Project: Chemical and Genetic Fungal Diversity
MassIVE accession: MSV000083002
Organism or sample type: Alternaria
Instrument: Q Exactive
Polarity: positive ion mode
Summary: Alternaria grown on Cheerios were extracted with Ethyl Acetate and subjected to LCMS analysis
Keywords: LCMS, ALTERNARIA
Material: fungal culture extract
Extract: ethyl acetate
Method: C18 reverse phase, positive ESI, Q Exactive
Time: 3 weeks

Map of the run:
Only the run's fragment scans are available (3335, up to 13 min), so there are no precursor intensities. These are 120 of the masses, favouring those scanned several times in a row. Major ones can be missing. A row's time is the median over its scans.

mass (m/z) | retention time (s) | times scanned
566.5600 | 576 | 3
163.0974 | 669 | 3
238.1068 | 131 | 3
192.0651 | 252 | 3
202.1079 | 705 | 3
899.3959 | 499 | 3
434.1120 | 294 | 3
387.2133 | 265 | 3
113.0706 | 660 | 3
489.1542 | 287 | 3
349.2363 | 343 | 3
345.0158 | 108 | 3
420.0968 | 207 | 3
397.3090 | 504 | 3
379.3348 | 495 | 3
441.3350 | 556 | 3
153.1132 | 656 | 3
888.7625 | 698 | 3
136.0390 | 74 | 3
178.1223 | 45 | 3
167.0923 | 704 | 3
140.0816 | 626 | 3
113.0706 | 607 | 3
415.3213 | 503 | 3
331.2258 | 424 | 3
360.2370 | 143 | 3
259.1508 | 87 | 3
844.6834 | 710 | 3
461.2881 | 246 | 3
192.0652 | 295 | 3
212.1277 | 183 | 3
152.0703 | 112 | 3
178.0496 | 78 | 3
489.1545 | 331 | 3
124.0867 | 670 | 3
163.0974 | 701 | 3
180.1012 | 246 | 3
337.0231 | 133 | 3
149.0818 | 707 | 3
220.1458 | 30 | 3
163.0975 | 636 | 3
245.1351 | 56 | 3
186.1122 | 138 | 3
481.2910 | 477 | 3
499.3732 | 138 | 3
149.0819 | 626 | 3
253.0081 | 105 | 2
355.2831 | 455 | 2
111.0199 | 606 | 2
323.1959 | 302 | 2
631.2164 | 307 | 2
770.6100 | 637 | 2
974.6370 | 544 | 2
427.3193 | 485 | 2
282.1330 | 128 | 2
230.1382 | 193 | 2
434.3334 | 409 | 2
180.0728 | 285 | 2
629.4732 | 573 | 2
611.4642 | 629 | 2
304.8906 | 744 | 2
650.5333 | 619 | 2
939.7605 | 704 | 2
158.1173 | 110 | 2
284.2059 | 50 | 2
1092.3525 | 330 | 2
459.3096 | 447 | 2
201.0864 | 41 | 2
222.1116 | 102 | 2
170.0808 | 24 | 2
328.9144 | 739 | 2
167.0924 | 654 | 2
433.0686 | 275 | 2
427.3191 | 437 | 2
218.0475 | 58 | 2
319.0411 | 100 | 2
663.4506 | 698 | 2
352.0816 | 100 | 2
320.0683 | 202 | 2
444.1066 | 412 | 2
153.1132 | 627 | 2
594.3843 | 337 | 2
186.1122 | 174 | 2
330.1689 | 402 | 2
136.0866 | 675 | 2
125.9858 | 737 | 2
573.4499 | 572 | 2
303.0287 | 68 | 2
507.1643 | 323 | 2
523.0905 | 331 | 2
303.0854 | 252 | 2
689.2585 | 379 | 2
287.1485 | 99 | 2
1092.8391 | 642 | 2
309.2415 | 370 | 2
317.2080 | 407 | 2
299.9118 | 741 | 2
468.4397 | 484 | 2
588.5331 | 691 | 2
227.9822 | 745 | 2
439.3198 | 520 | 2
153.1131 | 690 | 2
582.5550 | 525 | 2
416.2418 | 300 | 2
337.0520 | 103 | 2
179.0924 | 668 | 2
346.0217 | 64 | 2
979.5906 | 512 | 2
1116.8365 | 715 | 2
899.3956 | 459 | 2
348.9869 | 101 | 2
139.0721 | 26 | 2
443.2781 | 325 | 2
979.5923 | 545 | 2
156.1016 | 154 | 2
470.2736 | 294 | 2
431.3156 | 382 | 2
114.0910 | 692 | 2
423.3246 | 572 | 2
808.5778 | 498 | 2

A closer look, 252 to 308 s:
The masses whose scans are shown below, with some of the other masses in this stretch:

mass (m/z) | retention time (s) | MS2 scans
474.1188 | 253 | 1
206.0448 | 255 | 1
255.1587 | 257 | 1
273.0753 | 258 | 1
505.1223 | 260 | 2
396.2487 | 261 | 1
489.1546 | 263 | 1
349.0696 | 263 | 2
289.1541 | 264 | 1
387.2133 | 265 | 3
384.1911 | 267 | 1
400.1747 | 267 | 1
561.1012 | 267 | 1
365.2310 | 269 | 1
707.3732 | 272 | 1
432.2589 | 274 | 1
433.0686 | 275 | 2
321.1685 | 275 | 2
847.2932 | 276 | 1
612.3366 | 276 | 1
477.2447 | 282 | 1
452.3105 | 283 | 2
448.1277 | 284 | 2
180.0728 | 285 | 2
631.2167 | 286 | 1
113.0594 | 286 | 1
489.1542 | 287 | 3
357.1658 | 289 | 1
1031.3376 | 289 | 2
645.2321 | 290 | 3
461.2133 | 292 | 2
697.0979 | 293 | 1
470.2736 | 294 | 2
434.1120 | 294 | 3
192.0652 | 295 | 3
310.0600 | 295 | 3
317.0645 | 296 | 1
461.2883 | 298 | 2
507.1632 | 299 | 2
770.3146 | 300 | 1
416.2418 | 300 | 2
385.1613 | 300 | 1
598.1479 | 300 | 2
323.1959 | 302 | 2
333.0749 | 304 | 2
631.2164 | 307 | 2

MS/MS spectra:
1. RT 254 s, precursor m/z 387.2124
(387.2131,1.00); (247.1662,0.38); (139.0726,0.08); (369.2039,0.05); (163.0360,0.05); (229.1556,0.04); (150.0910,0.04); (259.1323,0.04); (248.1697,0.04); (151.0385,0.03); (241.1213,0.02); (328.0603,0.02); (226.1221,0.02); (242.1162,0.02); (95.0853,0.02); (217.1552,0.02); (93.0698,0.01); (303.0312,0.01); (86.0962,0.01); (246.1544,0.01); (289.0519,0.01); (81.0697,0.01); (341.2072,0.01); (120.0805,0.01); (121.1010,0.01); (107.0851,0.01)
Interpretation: Ion C21H32NaO5+, likely [M+Na]+ of C21H32O5; structure open. Confidence 0.90.
Peaks: 387.2131: C21H32NaO5+ (precursor); 369.2039: C21H30NaO4+ (H2O lost); 259.1323: C16H19O3+; 247.1662: C14H24NaO2+; 229.1556: C14H22NaO+; 217.1552: C13H22NaO+; 163.0360: C7H8NaO3+; 151.0385: C8H7O3+; 139.0726: C6H12NaO2+; 95.0853: C7H11+

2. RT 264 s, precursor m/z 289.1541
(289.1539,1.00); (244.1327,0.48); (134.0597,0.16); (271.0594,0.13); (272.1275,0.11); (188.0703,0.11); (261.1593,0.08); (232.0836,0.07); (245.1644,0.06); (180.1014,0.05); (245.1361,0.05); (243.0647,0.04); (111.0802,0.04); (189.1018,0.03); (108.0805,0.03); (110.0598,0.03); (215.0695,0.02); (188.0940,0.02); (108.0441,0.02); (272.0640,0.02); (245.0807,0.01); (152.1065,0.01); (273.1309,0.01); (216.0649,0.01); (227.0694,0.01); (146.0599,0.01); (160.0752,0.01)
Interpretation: Ion C16H21N2O3+, likely [M+H]+ of C16H20N2O3; structure open. Confidence 0.86.
Peaks: 289.1539: C16H21N2O3+ (precursor); 272.1275: C16H18NO3+ (NH3 lost); 261.1593: C15H21N2O2+ (CO lost); 245.1644: C15H21N2O+ (CO2 lost); 244.1327: C15H18NO2+ (CH3NO lost); 232.0836: C12H12N2O3+•; 215.0695: C13H11O3+ (C3H10N2 lost); 189.1018: C11H13N2O+; 188.0703: C11H10NO2+; 180.1014: C10H14NO2+; 134.0597: C8H8NO+; 111.0802: C7H11O+; 110.0598: C6H8NO+; 108.0805: C7H10N+; 108.0441: C6H6NO+

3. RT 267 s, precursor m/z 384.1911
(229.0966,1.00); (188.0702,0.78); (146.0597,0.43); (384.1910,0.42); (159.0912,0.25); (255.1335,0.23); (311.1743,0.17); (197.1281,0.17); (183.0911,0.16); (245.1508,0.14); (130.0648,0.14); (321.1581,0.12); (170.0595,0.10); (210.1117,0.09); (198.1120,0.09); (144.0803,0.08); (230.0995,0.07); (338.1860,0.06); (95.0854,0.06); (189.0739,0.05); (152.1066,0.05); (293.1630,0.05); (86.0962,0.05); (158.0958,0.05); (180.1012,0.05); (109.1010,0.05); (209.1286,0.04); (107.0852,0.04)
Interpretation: Ion C21H26N3O4+, likely [M+H]+ of C21H25N3O4; structure open. Confidence 0.93.
Peaks: 384.1910: C21H26N3O4+ (precursor); 338.1860: C20H24N3O2+ (CH2O2 lost); 321.1581: C20H21N2O2+ (CH5NO2 lost); 311.1743: C19H23N2O2+ (C2H3NO2 lost); 293.1630: C19H21N2O+ (C2H5NO3 lost); 255.1335: C12H19N2O4+; 245.1508: C14H19N3O+•; 229.0966: C13H13N2O2+; 210.1117: C11H16NO3+; 198.1120: C10H16NO3+; 197.1281: C10H17N2O2+; 188.0702: C11H10NO2+; 183.0911: C12H11N2+; 180.1012: C10H14NO2+; 170.0595: C11H8NO+; 159.0912: C10H11N2+; 158.0958: C11H12N+; 152.1066: C9H14NO+; 146.0597: C9H8NO+; 144.0803: C10H10N+; 130.0648: C9H8N+; 109.1010: C8H13+; 95.0854: C7H11+; 86.0962: C5H12N+

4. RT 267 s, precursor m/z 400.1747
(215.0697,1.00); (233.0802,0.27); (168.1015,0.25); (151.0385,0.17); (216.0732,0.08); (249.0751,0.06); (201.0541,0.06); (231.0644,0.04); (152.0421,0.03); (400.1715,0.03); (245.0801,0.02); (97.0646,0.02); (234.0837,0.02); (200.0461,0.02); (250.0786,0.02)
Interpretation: Ion formula probably C22H26NO6+. Confidence 0.59.
Peaks: 400.1715: C22H26NO6+ (precursor); 249.0751: C13H13O5+; 233.0802: C13H13O4+; 215.0697: C13H11O3+; 201.0541: C12H9O3+; 168.1015: C9H14NO2+; 151.0385: C8H7O3+

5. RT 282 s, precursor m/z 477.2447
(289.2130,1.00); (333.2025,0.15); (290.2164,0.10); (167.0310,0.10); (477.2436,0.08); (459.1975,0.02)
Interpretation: Ion C24H38NaO8+, likely [M+Na]+ of C24H38O8; structure open. Confidence 0.97.
Peaks: 477.2436: C24H38NaO8+ (precursor); 333.2025: C18H30NaO4+; 289.2130: C17H30NaO2+; 167.0310: C6H8NaO4+

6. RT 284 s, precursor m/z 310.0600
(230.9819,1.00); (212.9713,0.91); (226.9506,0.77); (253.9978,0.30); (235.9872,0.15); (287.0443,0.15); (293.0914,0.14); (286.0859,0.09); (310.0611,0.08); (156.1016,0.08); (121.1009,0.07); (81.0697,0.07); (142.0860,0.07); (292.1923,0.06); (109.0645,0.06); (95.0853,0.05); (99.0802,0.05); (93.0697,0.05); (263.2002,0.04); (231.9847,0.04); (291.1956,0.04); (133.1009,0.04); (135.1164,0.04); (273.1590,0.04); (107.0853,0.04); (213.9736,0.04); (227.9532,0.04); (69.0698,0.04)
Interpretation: Reads as inorganic or metal-containing ion. Confidence 0.80.

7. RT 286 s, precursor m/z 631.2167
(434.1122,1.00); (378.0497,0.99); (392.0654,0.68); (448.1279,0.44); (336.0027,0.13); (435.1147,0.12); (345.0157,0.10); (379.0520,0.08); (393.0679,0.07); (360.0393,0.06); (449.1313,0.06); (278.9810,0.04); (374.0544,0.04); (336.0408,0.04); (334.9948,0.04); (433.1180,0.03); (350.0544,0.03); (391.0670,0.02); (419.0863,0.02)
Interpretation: Formula: undetermined. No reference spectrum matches.

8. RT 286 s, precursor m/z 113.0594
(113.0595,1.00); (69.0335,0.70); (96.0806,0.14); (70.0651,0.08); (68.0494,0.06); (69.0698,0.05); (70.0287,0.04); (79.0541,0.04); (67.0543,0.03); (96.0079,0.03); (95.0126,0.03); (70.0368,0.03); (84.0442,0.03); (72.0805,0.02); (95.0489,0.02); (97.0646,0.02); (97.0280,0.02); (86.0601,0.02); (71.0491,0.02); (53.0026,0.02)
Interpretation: Small ions: 79.0541 C6H7+, 70.0287 C3H4NO+, 69.0698 C5H9+, 69.0335 C4H5O+, 68.0494 C4H6N+. Formula: undetermined. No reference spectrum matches.

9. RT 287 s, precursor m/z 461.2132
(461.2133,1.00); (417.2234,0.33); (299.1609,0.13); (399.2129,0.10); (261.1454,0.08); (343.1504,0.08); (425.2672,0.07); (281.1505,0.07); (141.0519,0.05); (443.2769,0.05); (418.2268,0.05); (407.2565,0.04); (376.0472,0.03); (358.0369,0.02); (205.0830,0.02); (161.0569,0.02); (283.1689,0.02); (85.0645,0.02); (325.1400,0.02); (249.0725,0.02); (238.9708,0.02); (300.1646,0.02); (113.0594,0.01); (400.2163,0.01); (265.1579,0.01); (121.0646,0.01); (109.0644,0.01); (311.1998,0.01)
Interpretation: Ion C23H34NaO8+, likely [M+Na]+ of C23H34O8; structure open. Confidence 0.99.
Structure candidates for C23H34O8 [M+Na]+, most likely first: Ascospiroketal B, CC(CC=CC=CC1CCC2(CC3OC(=O)C(C)(CO)C3O2)O1)OC(=O)C(C)C(C)O (9%); Ascospiroketal A, CC(CC=CC=CC1CCC2(CC3OCC(C)(C(=O)O)C3O2)O1)OC(=O)C(C)C(C)O (7%); other (84%)
Peaks: 461.2133: C23H34NaO8+ (precursor); 417.2234: C22H34NaO6+ (CO2 lost); 399.2129: C22H32NaO5+ (CH2O3 lost); 343.1504: C18H24NaO5+; 325.1400: C18H22NaO4+; 299.1609: C17H24NaO3+; 283.1689: C19H23O2+; 281.1505: C17H22NaO2+; 261.1454: C14H22NaO3+; 249.0725: C11H14NaO5+; 205.0830: C10H14NaO3+; 161.0569: C8H10NaO2+; 141.0519: C5H10NaO3+; 113.0594: C6H9O2+; 85.0645: C5H9O+

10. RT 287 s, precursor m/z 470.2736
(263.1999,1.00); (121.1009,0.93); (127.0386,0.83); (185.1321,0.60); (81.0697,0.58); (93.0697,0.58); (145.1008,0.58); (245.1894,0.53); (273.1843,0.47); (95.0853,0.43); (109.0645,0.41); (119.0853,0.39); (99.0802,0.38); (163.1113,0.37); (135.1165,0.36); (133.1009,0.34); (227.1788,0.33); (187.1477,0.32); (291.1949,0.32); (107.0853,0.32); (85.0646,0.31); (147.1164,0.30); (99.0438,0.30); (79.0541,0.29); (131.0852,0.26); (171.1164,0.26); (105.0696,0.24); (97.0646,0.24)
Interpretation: Ion C24H40NO8+, likely [M+NH4]+ of C24H36O8; structure open. Confidence 0.99.
Peaks: 291.1949: C18H27O3+; 273.1843: C18H25O2+; 263.1999: C17H27O2+; 245.1894: C17H25O+; 227.1788: C17H23+; 187.1477: C14H19+; 185.1321: C14H17+; 171.1164: C13H15+; 163.1113: C11H15O+; 147.1164: C11H15+; 145.1008: C11H13+; 135.1165: C10H15+; 133.1009: C10H13+; 131.0852: C10H11+; 127.0386: C6H7O3+; 121.1009: C9H13+; 119.0853: C9H11+; 109.0645: C7H9O+; 107.0853: C8H11+; 105.0696: C8H9+; 99.0802: C6H11O+; 99.0438: C5H7O2+; 97.0646: C6H9O+; 95.0853: C7H11+; 93.0697: C7H9+; 85.0646: C5H9O+; 81.0697: C6H9+; 79.0541: C6H7+

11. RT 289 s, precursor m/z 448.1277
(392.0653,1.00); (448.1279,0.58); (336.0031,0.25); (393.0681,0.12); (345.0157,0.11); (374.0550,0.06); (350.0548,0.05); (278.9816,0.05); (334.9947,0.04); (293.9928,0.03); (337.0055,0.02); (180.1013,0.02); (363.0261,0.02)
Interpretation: Reads as metal adduct ion. Confidence 0.50.

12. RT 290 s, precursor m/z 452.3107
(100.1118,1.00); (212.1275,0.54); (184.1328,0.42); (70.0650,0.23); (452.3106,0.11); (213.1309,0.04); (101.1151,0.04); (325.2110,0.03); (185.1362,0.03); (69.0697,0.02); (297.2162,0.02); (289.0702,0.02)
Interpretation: Ion C24H42N3O5+, likely [M+H]+ of C24H41N3O5; structure open. Confidence 0.81. Likely class: Peptidomimetics.
Peaks: 452.3106: C24H42N3O5+ (precursor); 212.1275: C11H18NO3+; 184.1328: C10H18NO2+; 100.1118: C6H14N+; 70.0650: C4H8N+

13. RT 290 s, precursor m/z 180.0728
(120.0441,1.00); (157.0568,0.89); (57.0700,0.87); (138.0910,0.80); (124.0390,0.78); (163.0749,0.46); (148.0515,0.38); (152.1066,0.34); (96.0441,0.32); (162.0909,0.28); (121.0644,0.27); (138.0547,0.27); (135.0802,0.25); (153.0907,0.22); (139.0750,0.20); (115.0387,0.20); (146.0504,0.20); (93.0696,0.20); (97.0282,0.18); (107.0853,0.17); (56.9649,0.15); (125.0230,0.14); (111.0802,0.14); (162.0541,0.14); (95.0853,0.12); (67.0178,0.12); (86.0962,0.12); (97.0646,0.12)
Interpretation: Small ions: 107.0853 C8H11+, 97.0282 C5H5O2+, 96.0441 C5H6NO+, 67.0178 C4H3O+, 57.0700 C4H9+. Formula: undetermined. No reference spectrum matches.

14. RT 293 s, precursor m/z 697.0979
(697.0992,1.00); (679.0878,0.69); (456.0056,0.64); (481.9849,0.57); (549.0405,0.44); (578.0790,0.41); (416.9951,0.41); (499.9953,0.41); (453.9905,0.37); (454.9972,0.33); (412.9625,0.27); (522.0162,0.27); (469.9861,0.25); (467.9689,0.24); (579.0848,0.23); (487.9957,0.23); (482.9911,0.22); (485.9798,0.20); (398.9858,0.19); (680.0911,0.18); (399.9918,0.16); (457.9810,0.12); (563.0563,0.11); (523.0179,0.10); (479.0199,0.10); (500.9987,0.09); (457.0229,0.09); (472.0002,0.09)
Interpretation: Ion C20H22FN8O19+; neutral C20H21FN8O19, RDBE 14; structure open.
Peaks: 697.0992: C20H22FN8O19+ (precursor); 679.0878: C20H20FN8O18+ (H2O lost); 563.0563: C12H17N7O19+•

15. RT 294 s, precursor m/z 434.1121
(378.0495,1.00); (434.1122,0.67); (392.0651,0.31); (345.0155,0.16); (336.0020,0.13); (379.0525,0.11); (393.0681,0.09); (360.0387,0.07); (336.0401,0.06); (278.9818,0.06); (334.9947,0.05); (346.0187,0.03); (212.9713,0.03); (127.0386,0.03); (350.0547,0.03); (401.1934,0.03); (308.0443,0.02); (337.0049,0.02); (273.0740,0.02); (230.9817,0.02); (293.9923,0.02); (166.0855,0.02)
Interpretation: Mass differences fit C3H6 to 392.0651, C4H8 to 378.0495. Tentative formulas, best first: C17H26NO8P2+, score 0.46. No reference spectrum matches.

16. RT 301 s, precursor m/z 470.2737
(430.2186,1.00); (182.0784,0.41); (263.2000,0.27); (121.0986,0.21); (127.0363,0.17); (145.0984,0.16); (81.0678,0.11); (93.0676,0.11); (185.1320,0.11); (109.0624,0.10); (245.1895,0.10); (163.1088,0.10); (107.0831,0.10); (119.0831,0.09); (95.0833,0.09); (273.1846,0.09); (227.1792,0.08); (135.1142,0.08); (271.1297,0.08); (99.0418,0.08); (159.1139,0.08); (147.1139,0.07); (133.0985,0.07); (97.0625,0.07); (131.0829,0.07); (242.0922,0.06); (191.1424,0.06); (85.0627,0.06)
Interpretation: Ion formula probably C24H40NO8+. Another ion of the same compound would help confirm this.

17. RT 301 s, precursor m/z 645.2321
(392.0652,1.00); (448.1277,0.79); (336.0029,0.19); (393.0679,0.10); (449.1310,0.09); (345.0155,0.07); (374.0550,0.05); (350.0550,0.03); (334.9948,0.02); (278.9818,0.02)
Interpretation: Ion formula probably C33H39O13+. What was isolated is the M+2 isotope of that ion.

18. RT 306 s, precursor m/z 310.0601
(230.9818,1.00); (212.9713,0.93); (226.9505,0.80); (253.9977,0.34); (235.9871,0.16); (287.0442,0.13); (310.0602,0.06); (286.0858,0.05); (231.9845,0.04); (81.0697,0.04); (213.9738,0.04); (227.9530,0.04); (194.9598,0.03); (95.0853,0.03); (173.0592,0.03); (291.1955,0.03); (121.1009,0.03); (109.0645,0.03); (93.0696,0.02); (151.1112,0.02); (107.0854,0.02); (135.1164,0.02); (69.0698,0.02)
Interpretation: Reads as inorganic or metal-containing ion. Confidence 0.80.

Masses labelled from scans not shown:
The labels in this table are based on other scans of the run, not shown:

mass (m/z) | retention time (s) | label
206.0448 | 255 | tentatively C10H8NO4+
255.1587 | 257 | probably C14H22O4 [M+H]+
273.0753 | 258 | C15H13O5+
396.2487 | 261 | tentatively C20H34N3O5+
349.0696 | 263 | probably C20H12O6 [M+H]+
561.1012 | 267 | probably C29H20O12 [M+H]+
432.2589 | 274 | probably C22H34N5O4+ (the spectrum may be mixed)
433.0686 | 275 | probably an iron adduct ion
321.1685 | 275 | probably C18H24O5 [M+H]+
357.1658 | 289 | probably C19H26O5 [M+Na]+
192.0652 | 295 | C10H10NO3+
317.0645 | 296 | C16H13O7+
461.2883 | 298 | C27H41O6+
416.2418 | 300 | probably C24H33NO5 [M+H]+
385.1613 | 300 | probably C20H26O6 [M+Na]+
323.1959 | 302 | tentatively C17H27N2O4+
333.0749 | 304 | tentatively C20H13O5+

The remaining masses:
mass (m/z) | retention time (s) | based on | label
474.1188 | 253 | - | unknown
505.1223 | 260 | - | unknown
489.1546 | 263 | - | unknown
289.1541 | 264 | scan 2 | probably C16H20N2O3 [M+H]+
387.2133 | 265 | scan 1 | probably C21H32O5 [M+Na]+
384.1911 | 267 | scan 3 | probably C21H25N3O4 [M+H]+
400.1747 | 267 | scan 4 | tentatively C22H26NO6+
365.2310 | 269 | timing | probably [M+H]+ of the molecule that gives 387.2133 (C21H32O5)
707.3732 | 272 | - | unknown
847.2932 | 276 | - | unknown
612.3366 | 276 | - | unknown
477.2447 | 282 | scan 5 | probably C24H38O8 [M+Na]+
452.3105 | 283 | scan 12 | probably C24H41N3O5 [M+H]+
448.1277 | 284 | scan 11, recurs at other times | probably a metal adduct ion (perhaps background, or a peak's tail)
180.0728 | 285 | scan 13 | unknown
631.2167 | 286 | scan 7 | unknown
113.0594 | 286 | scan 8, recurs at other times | unknown (perhaps background, or a peak's tail)
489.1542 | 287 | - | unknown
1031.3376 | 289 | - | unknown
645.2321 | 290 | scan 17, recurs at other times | perhaps an isotope peak of C33H39O13+ (perhaps background, or a peak's tail)
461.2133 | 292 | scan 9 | probably C23H34O8 [M+Na]+
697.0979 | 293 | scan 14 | C20H22FN8O19+
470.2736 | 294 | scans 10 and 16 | probably C24H36O8 [M+NH4]+
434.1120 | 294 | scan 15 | unknown
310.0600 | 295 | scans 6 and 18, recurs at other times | probably an inorganic or metal-containing ion (perhaps background, or a peak's tail)
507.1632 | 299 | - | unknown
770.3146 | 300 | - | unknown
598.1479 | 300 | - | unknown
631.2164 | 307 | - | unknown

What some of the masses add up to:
- At 265 s, 2 masses probably come from one molecule, C21H32O5: 387.2133 [M+Na]+ and 365.2310 [M+H]+.